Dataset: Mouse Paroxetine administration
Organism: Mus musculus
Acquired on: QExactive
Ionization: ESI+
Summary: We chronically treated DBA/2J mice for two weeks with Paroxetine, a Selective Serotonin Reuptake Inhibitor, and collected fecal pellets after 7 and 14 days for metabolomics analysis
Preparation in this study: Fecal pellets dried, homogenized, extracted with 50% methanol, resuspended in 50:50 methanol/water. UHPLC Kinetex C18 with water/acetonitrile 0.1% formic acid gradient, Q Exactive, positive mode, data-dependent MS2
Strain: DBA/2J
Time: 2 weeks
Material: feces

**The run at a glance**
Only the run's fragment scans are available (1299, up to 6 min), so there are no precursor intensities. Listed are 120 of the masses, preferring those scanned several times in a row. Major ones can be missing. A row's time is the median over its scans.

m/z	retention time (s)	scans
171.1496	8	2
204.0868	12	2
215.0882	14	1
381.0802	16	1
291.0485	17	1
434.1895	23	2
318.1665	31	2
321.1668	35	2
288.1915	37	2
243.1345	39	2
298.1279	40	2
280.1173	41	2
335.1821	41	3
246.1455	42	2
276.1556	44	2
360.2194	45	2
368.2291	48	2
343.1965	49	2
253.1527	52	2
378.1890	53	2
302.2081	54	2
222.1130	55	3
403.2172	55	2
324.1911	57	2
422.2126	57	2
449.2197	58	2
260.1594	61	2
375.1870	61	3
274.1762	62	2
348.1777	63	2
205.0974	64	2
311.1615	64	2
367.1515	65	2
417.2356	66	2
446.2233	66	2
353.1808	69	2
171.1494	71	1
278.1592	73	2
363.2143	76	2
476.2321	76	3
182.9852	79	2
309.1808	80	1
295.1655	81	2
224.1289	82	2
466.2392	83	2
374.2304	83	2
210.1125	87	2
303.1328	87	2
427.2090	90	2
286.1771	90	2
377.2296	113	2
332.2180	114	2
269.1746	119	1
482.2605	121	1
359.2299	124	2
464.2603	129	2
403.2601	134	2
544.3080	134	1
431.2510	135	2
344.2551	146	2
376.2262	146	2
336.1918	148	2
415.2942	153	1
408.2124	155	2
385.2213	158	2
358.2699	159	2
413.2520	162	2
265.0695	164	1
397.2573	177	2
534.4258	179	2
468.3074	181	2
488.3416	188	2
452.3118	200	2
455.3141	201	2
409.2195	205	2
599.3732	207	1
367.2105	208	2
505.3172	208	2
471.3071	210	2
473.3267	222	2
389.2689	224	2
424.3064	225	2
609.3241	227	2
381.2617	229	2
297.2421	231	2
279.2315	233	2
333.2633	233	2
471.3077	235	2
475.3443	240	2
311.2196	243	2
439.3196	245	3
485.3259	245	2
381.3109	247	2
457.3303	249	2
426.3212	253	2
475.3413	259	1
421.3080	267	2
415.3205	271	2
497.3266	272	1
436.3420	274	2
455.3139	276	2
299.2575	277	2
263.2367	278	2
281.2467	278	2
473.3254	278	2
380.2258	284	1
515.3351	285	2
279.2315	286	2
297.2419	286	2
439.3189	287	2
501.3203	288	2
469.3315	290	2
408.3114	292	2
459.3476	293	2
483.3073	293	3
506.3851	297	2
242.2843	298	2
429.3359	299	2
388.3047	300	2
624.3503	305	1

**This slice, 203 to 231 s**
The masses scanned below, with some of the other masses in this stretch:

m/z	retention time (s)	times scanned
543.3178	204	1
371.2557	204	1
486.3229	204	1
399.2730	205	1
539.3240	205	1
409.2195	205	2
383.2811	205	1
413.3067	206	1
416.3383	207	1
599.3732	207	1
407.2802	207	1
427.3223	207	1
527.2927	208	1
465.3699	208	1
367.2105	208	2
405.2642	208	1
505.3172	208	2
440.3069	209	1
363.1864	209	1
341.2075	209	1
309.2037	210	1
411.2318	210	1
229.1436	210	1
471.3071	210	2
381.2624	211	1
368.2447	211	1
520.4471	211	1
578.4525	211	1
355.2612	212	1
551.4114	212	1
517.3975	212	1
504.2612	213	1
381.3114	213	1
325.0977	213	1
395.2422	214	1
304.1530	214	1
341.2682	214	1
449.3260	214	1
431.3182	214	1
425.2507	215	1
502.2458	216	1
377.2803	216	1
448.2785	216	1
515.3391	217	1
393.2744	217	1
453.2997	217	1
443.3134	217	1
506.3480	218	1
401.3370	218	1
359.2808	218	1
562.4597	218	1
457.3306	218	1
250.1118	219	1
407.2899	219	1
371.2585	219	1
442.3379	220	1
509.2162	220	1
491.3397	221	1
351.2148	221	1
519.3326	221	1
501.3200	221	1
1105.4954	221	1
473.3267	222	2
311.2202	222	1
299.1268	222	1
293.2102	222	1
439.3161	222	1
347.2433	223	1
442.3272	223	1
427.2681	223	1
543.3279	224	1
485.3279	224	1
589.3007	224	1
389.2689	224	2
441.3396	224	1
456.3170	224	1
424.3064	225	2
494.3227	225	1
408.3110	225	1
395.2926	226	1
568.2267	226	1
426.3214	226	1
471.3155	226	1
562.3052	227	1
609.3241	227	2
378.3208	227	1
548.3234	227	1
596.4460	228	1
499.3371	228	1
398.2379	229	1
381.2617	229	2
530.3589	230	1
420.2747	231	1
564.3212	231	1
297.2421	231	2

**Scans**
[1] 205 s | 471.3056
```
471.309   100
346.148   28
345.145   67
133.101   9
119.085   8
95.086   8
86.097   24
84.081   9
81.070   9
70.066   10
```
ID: By mass alone: 133.101 C10H13+, 119.085 C9H11+, 95.086 C7H11+, 86.097 C5H12N+, 84.081 C5H10N+, 81.070 C6H9+, 70.066 C4H8N+. Often a marker: 86.097 (leucine or isoleucine immonium), 70.066 (proline immonium); isomers are possible.

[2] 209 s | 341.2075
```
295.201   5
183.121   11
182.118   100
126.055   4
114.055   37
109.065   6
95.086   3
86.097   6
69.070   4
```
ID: Ion C17H29N2O5+, likely [M+H]+ of C17H28N2O5; structure open. Class: Carboxylic acids and derivatives. This scan alone may not settle the call.
Annotated peaks: 69.070 = C5H9+; 86.097 = C5H12N+; 109.065 = C7H9O+; 114.055 = C5H8NO2+; 182.118 = C10H16NO2+; 295.201 = C16H27N2O3+ (loss of CH2O2)

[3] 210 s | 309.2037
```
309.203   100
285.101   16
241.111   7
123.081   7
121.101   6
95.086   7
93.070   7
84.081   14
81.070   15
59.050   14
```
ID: By mass alone: 95.086 C7H11+, 93.070 C7H9+, 84.081 C5H10N+, 81.070 C6H9+, 59.050 C3H7O+. Often a marker: 84.081 (lysine or pipecolate immonium); isomers are possible.

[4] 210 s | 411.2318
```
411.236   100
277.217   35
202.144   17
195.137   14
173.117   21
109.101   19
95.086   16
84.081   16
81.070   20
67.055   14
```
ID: Tentative formulas, best first: C21H35N2O4S+, score 0.36. By mass alone: 109.101 C8H13+, 95.086 C7H11+, 84.081 C5H10N+, 81.070 C6H9+, 67.055 C5H7+. Often a marker: 84.081 (lysine or pipecolate immonium); isomers are possible.

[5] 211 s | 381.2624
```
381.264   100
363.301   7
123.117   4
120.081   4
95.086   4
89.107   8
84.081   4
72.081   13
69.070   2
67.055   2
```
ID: By mass alone: 123.117 C9H15+, 95.086 C7H11+, 89.107 C4H13N2+, 84.081 C5H10N+, 72.081 C4H10N+, 69.070 C5H9+, 67.055 C5H7+. Often a marker: 84.081 (lysine or pipecolate immonium); isomers are possible.

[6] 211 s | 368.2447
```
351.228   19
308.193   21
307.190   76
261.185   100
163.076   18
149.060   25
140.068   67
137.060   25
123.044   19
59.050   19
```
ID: By mass alone: 59.050 C3H7O+.

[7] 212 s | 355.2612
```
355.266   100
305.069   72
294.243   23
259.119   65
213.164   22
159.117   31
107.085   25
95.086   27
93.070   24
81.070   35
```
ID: Ion formula probably C24H35O2+.
Annotated peaks: 81.070 = C6H9+; 93.070 = C7H9+; 95.086 = C7H11+; 107.085 = C8H11+; 159.117 = C12H15+; 213.164 = C16H21+; 355.266 = C24H35O2+ (precursor)

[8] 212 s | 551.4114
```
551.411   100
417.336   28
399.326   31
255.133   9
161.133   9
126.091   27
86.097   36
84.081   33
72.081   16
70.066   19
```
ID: By mass alone: 161.133 C12H17+, 86.097 C5H12N+, 84.081 C5H10N+, 72.081 C4H10N+, 70.066 C4H8N+. Often a marker: 86.097 (leucine or isoleucine immonium), 84.081 (lysine or pipecolate immonium), 70.066 (proline immonium); isomers are possible.

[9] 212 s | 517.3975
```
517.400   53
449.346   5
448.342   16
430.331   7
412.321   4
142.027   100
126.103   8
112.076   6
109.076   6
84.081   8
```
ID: By mass alone: 109.076 C6H9N2+, 84.081 C5H10N+.

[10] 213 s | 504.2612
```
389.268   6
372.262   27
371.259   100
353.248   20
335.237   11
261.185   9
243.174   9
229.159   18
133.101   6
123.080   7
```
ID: The ion is C24H42NO8S+.

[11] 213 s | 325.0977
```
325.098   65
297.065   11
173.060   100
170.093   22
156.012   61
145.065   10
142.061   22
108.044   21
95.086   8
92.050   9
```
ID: Ion C13H17N4O4S+, likely [M+H]+ of C13H16N4O4S; structure open. Class: Benzene and substituted derivatives.
Annotated peaks: 92.050 = C6H6N+; 95.086 = C7H11+; 108.044 = C6H6NO+; 142.061 = C5H8N3O2+; 145.065 = C10H9O+; 156.012 = C6H6NO2S+; 170.093 = C7H12N3O2+; 173.060 = C11H9O2+; 297.065 = C11H13N4O4S+ (loss of C2H4); 325.098 = C13H17N4O4S+ (precursor)

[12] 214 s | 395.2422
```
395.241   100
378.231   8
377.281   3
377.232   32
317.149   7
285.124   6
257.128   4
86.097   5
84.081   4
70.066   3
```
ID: Precursor loses H2O to 377.232. By mass alone: 86.097 C5H12N+, 84.081 C5H10N+, 70.066 C4H8N+. Often a marker: 86.097 (leucine or isoleucine immonium); isomers are possible.

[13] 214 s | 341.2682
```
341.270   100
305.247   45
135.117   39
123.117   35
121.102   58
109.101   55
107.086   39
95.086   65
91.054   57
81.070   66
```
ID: Precursor loses 2 H2O to 305.247. By mass alone: 135.117 C10H15+, 123.117 C9H15+, 121.102 C9H13+, 109.101 C8H13+, 107.086 C8H11+, 95.086 C7H11+, 91.054 C7H7+, 81.070 C6H9+. Often a marker: 91.054 (benzyl or tropylium); isomers are possible.

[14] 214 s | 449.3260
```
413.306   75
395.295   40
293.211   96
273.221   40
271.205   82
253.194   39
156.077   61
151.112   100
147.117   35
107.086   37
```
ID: Precursor loses 2 H2O to 413.306, 3 H2O to 395.295. By mass alone: 147.117 C11H15+, 107.086 C8H11+.

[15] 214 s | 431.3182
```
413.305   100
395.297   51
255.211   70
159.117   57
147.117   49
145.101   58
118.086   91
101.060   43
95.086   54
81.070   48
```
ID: Precursor loses 2 H2O to 395.297. By mass alone: 159.117 C12H15+, 147.117 C11H15+, 145.101 C11H13+, 118.086 C5H12NO2+, 95.086 C7H11+, 81.070 C6H9+.

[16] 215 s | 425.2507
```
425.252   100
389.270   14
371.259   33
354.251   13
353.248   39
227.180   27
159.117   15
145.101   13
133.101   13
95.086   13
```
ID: By mass alone: 159.117 C12H15+, 145.101 C11H13+, 133.101 C10H13+, 95.086 C7H11+.

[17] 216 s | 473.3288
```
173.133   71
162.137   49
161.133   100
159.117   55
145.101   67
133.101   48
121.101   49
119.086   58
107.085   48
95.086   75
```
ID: By mass alone: 173.133 C13H17+, 161.133 C12H17+, 159.117 C12H15+, 145.101 C11H13+, 133.101 C10H13+, 121.101 C9H13+, 119.086 C9H11+, 107.085 C8H11+, 95.086 C7H11+.

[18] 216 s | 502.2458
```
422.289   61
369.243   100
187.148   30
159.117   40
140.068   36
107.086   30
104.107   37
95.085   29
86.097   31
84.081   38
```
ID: Ion formula probably C24H40NO8S+.
Annotated peaks: 95.085 = C7H11+; 107.086 = C8H11+; 159.117 = C12H15+; 187.148 = C14H19+; 422.289 = C24H40NO5+ (loss of SO3)

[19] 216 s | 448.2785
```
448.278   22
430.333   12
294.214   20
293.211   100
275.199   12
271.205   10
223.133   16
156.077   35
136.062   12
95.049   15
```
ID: No confident match or formula.

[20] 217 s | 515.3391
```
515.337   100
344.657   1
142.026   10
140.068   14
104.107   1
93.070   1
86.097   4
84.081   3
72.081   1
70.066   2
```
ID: By mass alone: 104.107 C5H14NO+, 93.070 C7H9+, 86.097 C5H12N+, 84.081 C5H10N+, 72.081 C4H10N+, 70.066 C4H8N+. Often a marker: 86.097 (leucine or isoleucine immonium), 84.081 (lysine or pipecolate immonium); isomers are possible.

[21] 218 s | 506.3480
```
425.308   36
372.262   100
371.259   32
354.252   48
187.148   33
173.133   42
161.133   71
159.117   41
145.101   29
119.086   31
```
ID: The ion is C29H48NO6+. This scan alone may not settle the call.
Annotated peaks: 119.086 = C9H11+; 145.101 = C11H13+; 159.117 = C12H15+; 161.133 = C12H17+; 173.133 = C13H17+; 187.148 = C14H19+; 371.259 = C24H35O3+; 425.308 = C28H41O3+

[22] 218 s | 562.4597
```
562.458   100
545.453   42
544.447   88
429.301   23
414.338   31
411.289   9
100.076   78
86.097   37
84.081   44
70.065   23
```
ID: Ion C33H60N3O4+, likely [M+H]+ of C33H59N3O4; structure open.
Annotated peaks: 70.065 = C4H8N+; 84.081 = C5H10N+; 86.097 = C5H12N+; 100.076 = C5H10NO+; 414.338 = C27H44NO2+; 544.447 = C33H58N3O3+ (loss of H2O); 562.458 = C33H60N3O4+ (precursor)
Candidates for C33H59N3O4 [M+H]+, with the chance of each: 0.21 CC(=O)NCCCCNCCCNC(=O)CCC(C)C1CCC2C3CCC4CC(O)CCC4(C)C3CC(O)C12C; 0.13 CC(=O)NCCCCNCCCNC(=O)CCC(C)C1CCC2C3CC(O)C4CC(O)CCC4(C)C3CCC12C; 0.66 none of these

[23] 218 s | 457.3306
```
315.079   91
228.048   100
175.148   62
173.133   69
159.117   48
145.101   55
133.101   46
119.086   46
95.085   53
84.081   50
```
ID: By mass alone: 173.133 C13H17+, 159.117 C12H15+, 145.101 C11H13+, 133.101 C10H13+, 119.086 C9H11+, 95.085 C7H11+, 84.081 C5H10N+. Often a marker: 84.081 (lysine or pipecolate immonium); isomers are possible.

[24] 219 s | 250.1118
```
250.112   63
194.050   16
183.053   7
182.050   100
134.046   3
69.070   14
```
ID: Tentatively N-(3-methylbut-2-enyl)-2-methylsulfanyl-7H-purin-6-amine, CSc1nc(NCC=C(C)C)c2[nH]cnc2n1 (C11H15N5S, [M+H]+).
Annotated peaks: 69.070 = C5H9+; 182.050 = C6H8N5S+ (loss of C5H8); 194.050 = C7H8N5S+ (loss of C4H8); 250.112 = C11H16N5S+ (precursor)
Candidates for C11H15N5S [M+H]+, with the chance of each: 0.62 N-(3-methylbut-2-enyl)-2-methylsulfanyl-7H-purin-6-amine, CSc1nc(NCC=C(C)C)c2[nH]cnc2n1; 0.38 none of these

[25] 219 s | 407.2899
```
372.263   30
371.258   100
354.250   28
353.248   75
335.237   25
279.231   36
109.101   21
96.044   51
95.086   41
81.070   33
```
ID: By mass alone: 109.101 C8H13+, 95.086 C7H11+, 81.070 C6H9+.

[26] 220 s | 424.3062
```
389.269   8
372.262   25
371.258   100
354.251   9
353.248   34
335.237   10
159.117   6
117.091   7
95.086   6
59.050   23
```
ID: Likely 3-Dehydrocholic acid, CC(CCC(=O)O)C1CCC2C3C(O)CC4CC(=O)CCC4(C)C3CC(O)C12C or a close isomer (C24H38O5, [M+NH4]+). Class: Steroids and steroid derivatives.
Annotated peaks: 59.050 = C3H7O+; 95.086 = C7H11+; 117.091 = C6H13O2+; 159.117 = C12H15+; 335.237 = C24H31O+; 353.248 = C24H33O2+; 371.258 = C24H35O3+ (loss of 2 H2O + NH3); 389.269 = C24H37O4+ (loss of H2O + NH3)
Candidates for C24H38O5 [M+NH4]+, with the chance of each: 0.29 3-Dehydrocholic acid, CC(CCC(=O)O)C1CCC2C3C(O)CC4CC(=O)CCC4(C)C3CC(O)C12C; 0.71 none of these

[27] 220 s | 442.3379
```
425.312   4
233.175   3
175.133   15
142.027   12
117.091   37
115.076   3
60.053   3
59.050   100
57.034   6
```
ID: [M+NH4]+ of C21H44O8, probably PPG (7), CC(O)COC(C)COC(C)COC(C)COC(C)COC(C)COC(C)CO. Class: Organooxygen compounds.
Annotated peaks: 57.034 = C3H5O+; 59.050 = C3H7O+; 117.091 = C6H13O2+; 142.027 = C6H6O4+•; 175.133 = C9H19O3+
Candidates for C21H44O8 [M+NH4]+, with the chance of each: 0.84 PPG (7), CC(O)COC(C)COC(C)COC(C)COC(C)COC(C)COC(C)CO; 0.03 CC(O)COCC(C)OCC(C)OCC(C)OCC(C)OCC(C)OCC(C)O; 0.13 none of these

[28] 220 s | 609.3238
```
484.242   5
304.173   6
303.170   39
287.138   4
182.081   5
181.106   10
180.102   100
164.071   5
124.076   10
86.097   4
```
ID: Ion C33H45N4O7+, likely [M+H]+ of C33H44N4O7; structure open. Class: Tetrapyrroles and derivatives.
Annotated peaks: 124.076 = C7H10NO+; 164.071 = C9H10NO2+; 180.102 = C10H14NO2+; 182.081 = C9H12NO3+; 287.138 = C16H19N2O3+; 303.170 = C17H23N2O3+; 484.242 = C26H34N3O6+

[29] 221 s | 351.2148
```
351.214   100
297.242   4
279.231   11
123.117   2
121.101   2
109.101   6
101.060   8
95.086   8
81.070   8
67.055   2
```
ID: Ion formula probably C20H31O5+. This scan alone may not settle the call.
Annotated peaks: 67.055 = C5H7+; 81.070 = C6H9+; 95.086 = C7H11+; 101.060 = C5H9O2+; 109.101 = C8H13+; 121.101 = C9H13+; 123.117 = C9H15+; 279.231 = C18H31O2+ (loss of C2O3); 351.214 = C20H31O5+ (precursor)

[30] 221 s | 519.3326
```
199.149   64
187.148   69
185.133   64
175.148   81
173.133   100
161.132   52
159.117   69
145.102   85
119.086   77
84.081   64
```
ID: By mass alone: 173.133 C13H17+, 161.132 C12H17+, 159.117 C12H15+, 145.102 C11H13+, 119.086 C9H11+, 84.081 C5H10N+. Often a marker: 84.081 (lysine or pipecolate immonium); isomers are possible.

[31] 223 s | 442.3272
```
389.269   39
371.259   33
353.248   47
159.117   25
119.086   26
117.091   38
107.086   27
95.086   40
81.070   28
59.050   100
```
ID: Tentative formulas, best first: C23H44N3O5+, score 0.19. By mass alone: 159.117 C12H15+, 119.086 C9H11+, 107.086 C8H11+, 95.086 C7H11+, 81.070 C6H9+, 59.050 C3H7O+.

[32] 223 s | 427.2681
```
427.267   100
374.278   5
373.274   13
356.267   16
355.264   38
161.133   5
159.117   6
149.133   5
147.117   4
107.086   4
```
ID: The ion is C21H40NaO7+. Another ion of the same compound would help confirm this.

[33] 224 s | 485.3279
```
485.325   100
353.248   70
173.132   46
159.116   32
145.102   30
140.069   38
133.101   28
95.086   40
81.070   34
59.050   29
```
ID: By mass alone: 173.132 C13H17+, 159.116 C12H15+, 145.102 C11H13+, 133.101 C10H13+, 95.086 C7H11+, 81.070 C6H9+, 59.050 C3H7O+.

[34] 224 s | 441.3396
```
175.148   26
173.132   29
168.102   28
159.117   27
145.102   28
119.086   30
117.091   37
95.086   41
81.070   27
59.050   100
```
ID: By mass alone: 173.132 C13H17+, 159.117 C12H15+, 145.102 C11H13+, 119.086 C9H11+, 95.086 C7H11+, 81.070 C6H9+, 59.050 C3H7O+.

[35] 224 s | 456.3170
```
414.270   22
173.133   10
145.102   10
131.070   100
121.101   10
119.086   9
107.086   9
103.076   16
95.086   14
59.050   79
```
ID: The ion is C21H46NO9+. This scan alone may not settle the call.
Annotated peaks: 59.050 = C3H7O+; 95.086 = C7H11+; 103.076 = C5H11O2+; 107.086 = C8H11+; 119.086 = C9H11+; 121.101 = C9H13+; 131.070 = C6H11O3+; 145.102 = C11H13+; 173.133 = C13H17+; 414.270 = C18H40NO9+ (loss of C3H6)

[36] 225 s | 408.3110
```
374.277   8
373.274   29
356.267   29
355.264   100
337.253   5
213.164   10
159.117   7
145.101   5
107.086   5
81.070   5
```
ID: Tentatively 7alpha-hydroxy-3-oxo-5beta-cholan-24-oate, CC(CCC(=O)O)C1CCC2C3C(O)CC4CC(=O)CCC4(C)C3CCC12C or a related isomer (C24H38O4, [M+NH4]+). Class: Steroids and steroid derivatives.
Annotated peaks: 81.070 = C6H9+; 107.086 = C8H11+; 145.101 = C11H13+; 159.117 = C12H15+; 213.164 = C16H21+; 337.253 = C24H33O+; 355.264 = C24H35O2+ (loss of 2 H2O + NH3); 373.274 = C24H37O3+ (loss of H2O + NH3)

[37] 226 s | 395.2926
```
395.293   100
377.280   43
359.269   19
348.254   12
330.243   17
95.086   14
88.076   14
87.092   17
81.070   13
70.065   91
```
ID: Ion C22H39N2O4+, likely [M+H]+ of C22H38N2O4; structure open.
Annotated peaks: 70.065 = C4H8N+; 81.070 = C6H9+; 87.092 = C4H11N2+; 88.076 = C4H10NO+; 95.086 = C7H11+; 330.243 = C21H32NO2+; 348.254 = C21H34NO3+ (loss of CH5NO); 359.269 = C22H35N2O2+ (loss of 2 H2O); 377.280 = C22H37N2O3+ (loss of H2O); 395.293 = C22H39N2O4+ (precursor)

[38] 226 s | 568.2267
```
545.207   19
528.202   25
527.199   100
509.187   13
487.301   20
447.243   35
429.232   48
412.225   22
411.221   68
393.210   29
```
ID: Unassigned.

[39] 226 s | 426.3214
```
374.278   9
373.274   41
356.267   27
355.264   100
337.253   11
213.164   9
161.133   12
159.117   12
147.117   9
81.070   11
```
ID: [M+NH4]+ of C24H40O5, probably Muricholic acid, CC(CCC(=O)O)C1CCC2C3C(O)C(O)C4CC(O)CCC4(C)C3CCC12C.
Annotated peaks: 81.070 = C6H9+; 147.117 = C11H15+; 159.117 = C12H15+; 161.133 = C12H17+; 213.164 = C16H21+; 337.253 = C24H33O+; 355.264 = C24H35O2+; 373.274 = C24H37O3+ (loss of 2 H2O + NH3)
Candidates for C24H40O5 [M+NH4]+, with the chance of each: 0.72 Muricholic acid, CC(CCC(=O)O)C1CCC2C3C(O)C(O)C4CC(O)CCC4(C)C3CCC12C; 0.05 CC(CCC(=O)O)C1CCC2C3C(O)CC4CC(O)CCC4(C)C3C(O)CC12C; 0.23 none of these

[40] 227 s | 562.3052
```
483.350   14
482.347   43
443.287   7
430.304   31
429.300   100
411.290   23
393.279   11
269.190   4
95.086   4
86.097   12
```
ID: The ion is C27H48NO9S+. This scan alone may not settle the call.

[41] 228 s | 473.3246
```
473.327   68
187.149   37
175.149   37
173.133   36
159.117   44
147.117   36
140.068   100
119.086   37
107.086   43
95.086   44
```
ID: By mass alone: 173.133 C13H17+, 159.117 C12H15+, 147.117 C11H15+, 119.086 C9H11+, 107.086 C8H11+, 95.086 C7H11+.

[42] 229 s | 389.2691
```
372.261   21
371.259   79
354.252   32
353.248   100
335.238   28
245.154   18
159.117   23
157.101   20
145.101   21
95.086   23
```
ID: Comes out with scan 26, and together they fit one molecule, C24H38O5, as [M+NH4]+ there and [M+H-H2O]+ here. The ion is then C24H37O4+.
Annotated peaks: 95.086 = C7H11+; 145.101 = C11H13+; 157.101 = C12H13+; 159.117 = C12H15+; 245.154 = C16H21O2+; 335.238 = C24H31O+ (loss of 3 H2O); 353.248 = C24H33O2+ (loss of 2 H2O); 371.259 = C24H35O3+ (loss of H2O)
Candidates, with the chance of each: 0.11 3beta,7alpha,12alpha-Trihydroxychol-5-en-24-oic Acid, CC(CCC(=O)O)C1CCC2C3C(O)C=C4CC(O)CCC4(C)C3CC(O)C12C as [M+H-H2O]+; 0.05 CC(CCC(=O)O)C1CCC2C3C(O)C(O)C4CC(O)CCC4(C)C3CC(O)C12C as [M+H-2H2O]+; 0.04 CC(CCC(=O)O)C1CCC2C3C(=O)C(O)C4CC(O)CCC4(C)C3CCC12C as [M+H-H2O]+; 0.80 none of these

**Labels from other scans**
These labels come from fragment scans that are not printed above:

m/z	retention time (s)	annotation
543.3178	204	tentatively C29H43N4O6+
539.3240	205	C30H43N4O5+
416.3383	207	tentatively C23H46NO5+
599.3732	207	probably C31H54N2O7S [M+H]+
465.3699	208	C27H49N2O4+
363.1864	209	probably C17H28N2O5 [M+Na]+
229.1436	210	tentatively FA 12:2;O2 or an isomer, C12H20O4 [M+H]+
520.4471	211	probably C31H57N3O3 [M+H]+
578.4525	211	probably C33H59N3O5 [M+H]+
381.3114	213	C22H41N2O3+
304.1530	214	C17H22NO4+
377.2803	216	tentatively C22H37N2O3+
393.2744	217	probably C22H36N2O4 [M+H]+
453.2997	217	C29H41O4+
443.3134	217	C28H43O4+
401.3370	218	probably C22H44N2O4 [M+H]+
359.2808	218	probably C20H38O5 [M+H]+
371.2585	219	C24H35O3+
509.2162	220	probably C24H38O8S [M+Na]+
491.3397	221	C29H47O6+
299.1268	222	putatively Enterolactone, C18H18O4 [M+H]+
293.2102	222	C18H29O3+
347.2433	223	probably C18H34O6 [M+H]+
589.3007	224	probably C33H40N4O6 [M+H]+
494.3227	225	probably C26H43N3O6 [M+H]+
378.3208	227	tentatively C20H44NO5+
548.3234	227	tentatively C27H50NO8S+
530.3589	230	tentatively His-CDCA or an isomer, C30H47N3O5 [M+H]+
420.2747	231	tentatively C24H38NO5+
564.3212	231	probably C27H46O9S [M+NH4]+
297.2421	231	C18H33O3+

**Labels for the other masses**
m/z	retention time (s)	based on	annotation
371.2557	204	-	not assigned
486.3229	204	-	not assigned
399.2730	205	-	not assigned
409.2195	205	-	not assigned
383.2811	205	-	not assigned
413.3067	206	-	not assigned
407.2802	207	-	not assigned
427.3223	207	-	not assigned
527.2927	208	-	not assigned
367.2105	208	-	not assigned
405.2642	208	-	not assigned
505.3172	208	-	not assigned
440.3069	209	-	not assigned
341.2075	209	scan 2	probably C17H28N2O5 [M+H]+
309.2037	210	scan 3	not assigned
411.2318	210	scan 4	not assigned
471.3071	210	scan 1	not assigned
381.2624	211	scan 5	not assigned
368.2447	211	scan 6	not assigned
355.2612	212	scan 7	tentatively C24H35O2+
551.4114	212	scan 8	not assigned
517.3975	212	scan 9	not assigned
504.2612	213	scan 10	probably C24H42NO8S+
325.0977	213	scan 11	probably C13H16N4O4S [M+H]+
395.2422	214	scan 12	not assigned
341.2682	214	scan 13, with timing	probably [M+H-H2O]+ of the molecule that gives 359.2808 (C20H38O5)
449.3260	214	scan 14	not assigned
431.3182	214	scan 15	not assigned
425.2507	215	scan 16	not assigned
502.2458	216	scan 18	tentatively C24H40NO8S+
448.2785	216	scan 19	not assigned
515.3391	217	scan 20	not assigned
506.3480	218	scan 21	probably C29H48NO6+
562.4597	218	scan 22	probably C33H59N3O4 [M+H]+
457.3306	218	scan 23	not assigned
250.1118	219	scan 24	tentatively N-(3-methylbut-2-enyl)-2-methylsulfanyl-7H-purin-6-amine, C11H15N5S [M+H]+
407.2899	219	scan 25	not assigned
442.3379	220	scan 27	likely PPG (7), C21H44O8 [M+NH4]+, usually a lab contaminant
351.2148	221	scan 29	tentatively C20H31O5+
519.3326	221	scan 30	not assigned
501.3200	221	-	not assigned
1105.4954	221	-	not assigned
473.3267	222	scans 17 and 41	not assigned
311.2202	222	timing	probably [M+H-2H2O]+ of the molecule that gives 347.2433 (C18H34O6)
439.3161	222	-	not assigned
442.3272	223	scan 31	not assigned
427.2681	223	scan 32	probably C21H40NaO7+
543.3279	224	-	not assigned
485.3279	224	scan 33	not assigned
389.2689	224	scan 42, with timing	probably [M+H-H2O]+ of the molecule that gives 424.3064 (likely 3-Dehydrocholic acid or an isomer)
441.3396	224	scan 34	not assigned
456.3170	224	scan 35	probably C21H46NO9+
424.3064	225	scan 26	likely 3-Dehydrocholic acid or an isomer, C24H38O5 [M+NH4]+
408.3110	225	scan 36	tentatively 7alpha-hydroxy-3-oxo-5beta-cholan-24-oate or an isomer, C24H38O4 [M+NH4]+
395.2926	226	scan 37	probably C22H38N2O4 [M+H]+
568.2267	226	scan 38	not assigned
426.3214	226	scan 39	likely Muricholic acid, C24H40O5 [M+NH4]+
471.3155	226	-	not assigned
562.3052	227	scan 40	probably C27H48NO9S+
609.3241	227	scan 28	probably C33H44N4O7 [M+H]+
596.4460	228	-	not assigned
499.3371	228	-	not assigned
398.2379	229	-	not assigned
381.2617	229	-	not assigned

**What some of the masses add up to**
- At 218 s, 2 masses probably come from one molecule, C20H38O5: 359.2808 [M+H]+ and 341.2682 [M+H-H2O]+.
- At 223 s, 2 masses probably come from one molecule, C18H34O6: 347.2433 [M+H]+ and 311.2202 [M+H-2H2O]+.
- At 225 s, 2 masses probably come from one molecule, likely 3-Dehydrocholic acid or an isomer (C24H38O5): 424.3064 [M+NH4]+ and 389.2689 [M+H-H2O]+.